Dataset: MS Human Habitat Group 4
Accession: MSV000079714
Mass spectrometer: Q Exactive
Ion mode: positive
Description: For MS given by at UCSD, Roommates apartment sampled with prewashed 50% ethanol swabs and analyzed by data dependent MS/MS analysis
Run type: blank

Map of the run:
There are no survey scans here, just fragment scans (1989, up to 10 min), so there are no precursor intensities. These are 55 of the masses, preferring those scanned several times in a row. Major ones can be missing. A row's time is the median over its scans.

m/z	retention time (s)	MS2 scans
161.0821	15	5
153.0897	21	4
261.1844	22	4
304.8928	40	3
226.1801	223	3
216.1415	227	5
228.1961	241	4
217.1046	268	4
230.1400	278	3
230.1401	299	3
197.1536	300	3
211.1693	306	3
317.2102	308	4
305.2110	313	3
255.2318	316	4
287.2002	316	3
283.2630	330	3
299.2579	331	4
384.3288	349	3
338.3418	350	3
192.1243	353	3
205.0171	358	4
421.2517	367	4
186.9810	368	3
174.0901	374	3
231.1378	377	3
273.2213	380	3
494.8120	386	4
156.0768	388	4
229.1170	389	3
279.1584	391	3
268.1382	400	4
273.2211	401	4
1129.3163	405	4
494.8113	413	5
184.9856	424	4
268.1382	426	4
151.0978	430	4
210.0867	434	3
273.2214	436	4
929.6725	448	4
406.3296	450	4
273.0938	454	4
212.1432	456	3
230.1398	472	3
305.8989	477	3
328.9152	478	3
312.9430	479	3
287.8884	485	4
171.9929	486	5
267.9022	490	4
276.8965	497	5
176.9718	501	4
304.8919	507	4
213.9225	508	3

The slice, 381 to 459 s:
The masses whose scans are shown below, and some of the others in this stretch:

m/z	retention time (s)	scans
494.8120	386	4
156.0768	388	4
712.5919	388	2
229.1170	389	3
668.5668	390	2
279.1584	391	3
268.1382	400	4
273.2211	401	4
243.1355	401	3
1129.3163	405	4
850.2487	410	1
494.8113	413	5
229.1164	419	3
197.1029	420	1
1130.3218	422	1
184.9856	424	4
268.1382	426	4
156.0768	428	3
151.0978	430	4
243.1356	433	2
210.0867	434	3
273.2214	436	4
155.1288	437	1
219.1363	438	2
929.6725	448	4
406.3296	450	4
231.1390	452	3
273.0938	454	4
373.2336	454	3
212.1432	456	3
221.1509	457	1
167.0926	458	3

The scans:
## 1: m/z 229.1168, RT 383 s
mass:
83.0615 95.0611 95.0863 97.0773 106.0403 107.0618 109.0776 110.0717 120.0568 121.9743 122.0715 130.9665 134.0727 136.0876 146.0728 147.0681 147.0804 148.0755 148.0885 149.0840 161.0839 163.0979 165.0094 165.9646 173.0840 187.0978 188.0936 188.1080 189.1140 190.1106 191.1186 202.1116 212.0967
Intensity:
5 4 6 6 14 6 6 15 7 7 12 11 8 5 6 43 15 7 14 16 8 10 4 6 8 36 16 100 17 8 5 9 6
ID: By mass alone: 122.0715 C6H8N3+, 110.0717 C5H8N3+, 106.0403 C5H4N3+.

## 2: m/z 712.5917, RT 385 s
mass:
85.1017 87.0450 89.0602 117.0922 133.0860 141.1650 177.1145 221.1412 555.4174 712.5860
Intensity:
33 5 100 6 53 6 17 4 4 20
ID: Best ion formula, uncertain: C38H82NO10+. Estimated probability 0.58.
Peaks: 85.1017: C6H13+; 87.0450: C4H7O2+; 117.0922: C6H13O2+; 141.1650: C10H21+
Structure candidates for C38H78O10 [M+NH4]+, most likely first: CCCCCCCCCCOCCOCCOCCOCCOCCOCCOCCOCCOCCOCCCCCCCCCC 0.20; CCCCCCCCCCCCCCCCCCCCOCCOCCOCCOCCOCCOCCOCCOCCOCCO (in silico) 0.06; none of these 0.74

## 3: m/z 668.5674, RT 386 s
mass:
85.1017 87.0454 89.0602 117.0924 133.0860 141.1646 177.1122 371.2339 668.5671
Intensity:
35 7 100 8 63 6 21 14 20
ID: C36H78NO9+; most likely C36H74O9 as [M+NH4]+. No structure assigned. Estimated probability 0.86.
Peaks: 85.1017: C6H13+; 141.1646: C10H21+; 668.5671: precursor
Structure candidates for C36H74O9 [M+NH4]+, most likely first: CCCCCCCCCCOCCOCCOCCOCCOCCOCCOCCOCCOCCCCCCCCCC 0.26; CCCCCCCCCCCCCCCCCCCCOCCOCCOCCOCCOCCOCCOCCOCCO (in silico) 0.07; none of these 0.67

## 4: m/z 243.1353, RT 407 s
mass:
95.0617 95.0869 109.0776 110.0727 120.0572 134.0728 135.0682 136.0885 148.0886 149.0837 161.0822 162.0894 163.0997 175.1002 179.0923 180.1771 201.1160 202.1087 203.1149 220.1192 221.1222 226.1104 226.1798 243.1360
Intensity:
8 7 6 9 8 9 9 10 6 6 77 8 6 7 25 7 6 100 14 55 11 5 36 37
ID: Composition C12H15N6+; not identified further. Another ion of the same compound would help confirm this. Estimated probability 0.97.
Peaks: 161.0822: C8H9N4+ loss of C4H6N2; 202.1087: C10H12N5+ loss of C2H3N; 226.1104: C12H12N5+ loss of NH3; 243.1360: precursor

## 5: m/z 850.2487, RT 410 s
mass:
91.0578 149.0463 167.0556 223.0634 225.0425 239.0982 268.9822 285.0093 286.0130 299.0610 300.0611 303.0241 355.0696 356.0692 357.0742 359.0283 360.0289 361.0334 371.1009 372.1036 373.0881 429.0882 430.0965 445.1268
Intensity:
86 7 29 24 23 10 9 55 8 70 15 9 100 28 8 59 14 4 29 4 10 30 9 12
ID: Reads as siloxane background ion. Estimated probability 0.95.

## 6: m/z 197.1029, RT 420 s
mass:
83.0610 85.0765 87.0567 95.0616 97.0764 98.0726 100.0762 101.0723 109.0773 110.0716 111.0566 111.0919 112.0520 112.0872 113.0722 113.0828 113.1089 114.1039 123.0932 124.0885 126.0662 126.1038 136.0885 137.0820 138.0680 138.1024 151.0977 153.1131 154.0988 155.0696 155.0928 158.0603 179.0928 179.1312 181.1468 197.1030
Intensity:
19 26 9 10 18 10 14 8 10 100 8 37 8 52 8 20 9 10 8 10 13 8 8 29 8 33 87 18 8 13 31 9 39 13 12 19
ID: C8H13N4O2+; most likely C8H12N4O2 as [M+H]+. No structure assigned. Estimated probability 0.84.
Peaks: 83.0610: C4H7N2+; 85.0765: C4H9N2+; 95.0616: C5H7N2+; 97.0764: C5H9N2+; 100.0762: C5H10NO+ loss of C3H3N3O; 109.0773: C6H9N2+ loss of C2H4N2O2; 110.0716: C5H8N3+ loss of C3H5NO2; 111.0919: C6H11N2+ loss of C2H2N2O2; 112.0872: C5H10N3+ loss of C3H3NO2; 113.0722: C5H9N2O+ loss of C3H4N2O; 113.0828: C4H9N4+ loss of C4H4O2; 114.1039: C5H12N3+ loss of C3HNO2; 126.0662: C5H8N3O+ loss of C3H5NO; 126.1038: C6H12N3+ loss of C2HNO2; 137.0820: C6H9N4+ loss of C2H4O2; 138.1024: C7H12N3+ loss of CHNO2; 151.0977: C7H11N4+ loss of CH2O2; 153.1131: C7H13N4+ loss of CO2; 154.0988: C7H12N3O+ loss of HNCO; 155.0696: C6H9N3O2+•; 155.0928: C6H11N4O+ loss of C2H2O; 179.0928: C8H11N4O+ loss of H2O; 197.1030: precursor
Structure candidates for C8H12N4O2 [M+H]+, most likely first: 2-acetamido-3-(1H-imidazol-5-yl)propanamide, CC(=O)NC(Cc1cnc[nH]1)C(N)=O 0.09; N-acetyl-2-amino-3-(1H-imidazol-5-yl)propanamide, CC(=O)NC(=O)C(N)Cc1cnc[nH]1 0.06; CC(=N)NC(Cc1cnc[nH]1)C(=O)O (in silico) 0.03; none of these 0.82

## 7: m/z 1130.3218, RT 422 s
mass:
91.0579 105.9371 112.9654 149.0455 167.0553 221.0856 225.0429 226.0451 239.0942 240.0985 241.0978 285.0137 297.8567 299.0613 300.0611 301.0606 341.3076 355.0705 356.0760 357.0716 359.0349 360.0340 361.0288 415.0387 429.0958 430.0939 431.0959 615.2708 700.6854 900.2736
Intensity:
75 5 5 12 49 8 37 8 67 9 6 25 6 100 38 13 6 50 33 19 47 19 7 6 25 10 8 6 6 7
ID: Reads as siloxane background ion. Estimated probability 0.95.

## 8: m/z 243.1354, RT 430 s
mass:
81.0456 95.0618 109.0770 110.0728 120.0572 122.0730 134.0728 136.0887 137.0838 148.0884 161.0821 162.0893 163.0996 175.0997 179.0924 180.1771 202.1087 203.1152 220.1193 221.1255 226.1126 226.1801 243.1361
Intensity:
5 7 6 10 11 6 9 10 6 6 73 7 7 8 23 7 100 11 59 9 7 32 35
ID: Composition C12H15N6+; not identified further. Another ion of the same compound would help confirm this. Estimated probability 0.97.
Peaks: 81.0456: C4H5N2+; 109.0770: C6H9N2+; 148.0884: C8H10N3+ loss of C4H5N3; 161.0821: C8H9N4+ loss of C4H6N2; 202.1087: C10H12N5+ loss of C2H3N; 243.1361: precursor

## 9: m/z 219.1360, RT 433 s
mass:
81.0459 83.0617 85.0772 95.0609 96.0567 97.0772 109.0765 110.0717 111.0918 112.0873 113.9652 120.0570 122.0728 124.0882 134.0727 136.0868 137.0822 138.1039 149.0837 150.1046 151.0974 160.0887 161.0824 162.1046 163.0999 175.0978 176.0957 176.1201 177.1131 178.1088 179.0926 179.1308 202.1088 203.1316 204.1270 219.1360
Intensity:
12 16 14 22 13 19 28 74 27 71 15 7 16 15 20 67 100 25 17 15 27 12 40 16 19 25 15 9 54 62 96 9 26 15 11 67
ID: Composition C10H15N6+; not identified further. Estimated probability 0.97.
Peaks: 81.0459: C4H5N2+; 85.0772: C4H9N2+; 95.0609: C5H7N2+; 96.0567: C4H6N3+; 97.0772: C5H9N2+; 109.0765: C6H9N2+; 110.0717: C5H8N3+; 111.0918: C6H11N2+; 112.0873: C5H10N3+; 124.0882: C6H10N3+ loss of C4H5N3; 136.0868: C7H10N3+ loss of C3H5N3; 137.0822: C6H9N4+ loss of C4H6N2; 138.1039: C7H12N3+ loss of C3H3N3; 151.0974: C7H11N4+ loss of C3H4N2; 161.0824: C8H9N4+ loss of C2H6N2; 175.0978: C9H11N4+ loss of CH4N2; 178.1088: C8H12N5+ loss of C2H3N; 202.1088: C10H12N5+ loss of NH3; 219.1360: precursor

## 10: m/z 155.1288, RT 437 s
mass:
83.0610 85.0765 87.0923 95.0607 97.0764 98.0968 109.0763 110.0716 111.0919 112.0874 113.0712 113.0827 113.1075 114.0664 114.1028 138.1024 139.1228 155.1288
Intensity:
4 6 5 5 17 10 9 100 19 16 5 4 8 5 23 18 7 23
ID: C7H15N4+; most likely C7H14N4 as [M+H]+. No structure assigned. Estimated probability 0.70.
Peaks: 83.0610: C4H7N2+ loss of C3H8N2; 85.0765: C4H9N2+ loss of C3H6N2; 87.0923: C4H11N2+ loss of C3H4N2; 95.0607: C5H7N2+ loss of C2H8N2; 97.0764: C5H9N2+ loss of C2H6N2; 98.0968: C6H12N+ loss of CH3N3; 109.0763: C6H9N2+ loss of CH6N2; 110.0716: C5H8N3+ loss of C2H7N; 111.0919: C6H11N2+ loss of CH4N2; 112.0874: C5H10N3+ loss of C2H5N; 113.0827: C4H9N4+ loss of C3H6; 113.1075: C6H13N2+ loss of CH2N2; 114.1028: C5H12N3+ loss of C2H3N; 138.1024: C7H12N3+ loss of NH3; 155.1288: precursor

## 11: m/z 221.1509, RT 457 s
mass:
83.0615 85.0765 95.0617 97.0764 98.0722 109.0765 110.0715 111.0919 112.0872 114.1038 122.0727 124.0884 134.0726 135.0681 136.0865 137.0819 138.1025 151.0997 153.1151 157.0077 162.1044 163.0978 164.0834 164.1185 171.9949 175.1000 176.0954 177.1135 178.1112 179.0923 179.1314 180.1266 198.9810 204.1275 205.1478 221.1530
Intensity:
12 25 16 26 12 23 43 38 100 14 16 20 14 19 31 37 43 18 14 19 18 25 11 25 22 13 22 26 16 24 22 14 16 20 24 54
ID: Composition C10H17N6+; not identified further. Another ion of the same compound would help confirm this. Estimated probability 0.97.
Peaks: 83.0615: C4H7N2+; 85.0765: C4H9N2+; 95.0617: C5H7N2+; 97.0764: C5H9N2+; 98.0722: C4H8N3+; 109.0765: C6H9N2+; 110.0715: C5H8N3+; 111.0919: C6H11N2+; 112.0872: C5H10N3+; 114.1038: C5H12N3+; 134.0726: C7H8N3+ loss of C3H9N3; 136.0865: C7H10N3+ loss of C3H7N3; 137.0819: C6H9N4+ loss of C4H8N2; 138.1025: C7H12N3+ loss of C3H5N3; 163.0978: C8H11N4+ loss of C2H6N2; 164.1185: C9H14N3+ loss of CH3N3; 221.1530: precursor

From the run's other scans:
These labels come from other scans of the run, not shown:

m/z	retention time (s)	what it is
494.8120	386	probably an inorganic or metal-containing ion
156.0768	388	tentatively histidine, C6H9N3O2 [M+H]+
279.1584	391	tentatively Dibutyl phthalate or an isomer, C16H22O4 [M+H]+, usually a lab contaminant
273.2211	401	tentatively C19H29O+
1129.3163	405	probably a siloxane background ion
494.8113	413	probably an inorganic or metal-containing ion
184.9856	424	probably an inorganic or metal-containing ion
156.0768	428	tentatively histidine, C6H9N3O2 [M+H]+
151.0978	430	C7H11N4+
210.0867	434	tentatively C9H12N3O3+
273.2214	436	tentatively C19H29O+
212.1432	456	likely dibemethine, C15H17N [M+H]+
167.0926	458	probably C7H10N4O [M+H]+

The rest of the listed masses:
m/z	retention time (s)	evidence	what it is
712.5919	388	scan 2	tentatively C38H82NO10+, in a PEG-type series, so probably a contaminant
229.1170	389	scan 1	unlabelled
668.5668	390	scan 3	probably C36H74O9 [M+NH4]+, in a PEG-type series, so probably a contaminant
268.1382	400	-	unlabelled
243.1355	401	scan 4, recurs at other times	probably C12H15N6+ (perhaps background, or a peak's tail)
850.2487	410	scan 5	probably a siloxane background ion
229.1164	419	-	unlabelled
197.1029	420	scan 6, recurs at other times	probably C8H12N4O2 [M+H]+ (perhaps background, or a peak's tail)
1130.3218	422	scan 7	probably a siloxane background ion
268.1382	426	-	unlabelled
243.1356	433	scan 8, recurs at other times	probably C12H15N6+ (perhaps background, or a peak's tail)
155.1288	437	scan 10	probably C7H14N4 [M+H]+
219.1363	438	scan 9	C10H15N6+
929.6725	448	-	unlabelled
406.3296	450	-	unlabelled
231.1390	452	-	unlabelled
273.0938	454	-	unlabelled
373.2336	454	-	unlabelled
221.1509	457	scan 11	probably C10H17N6+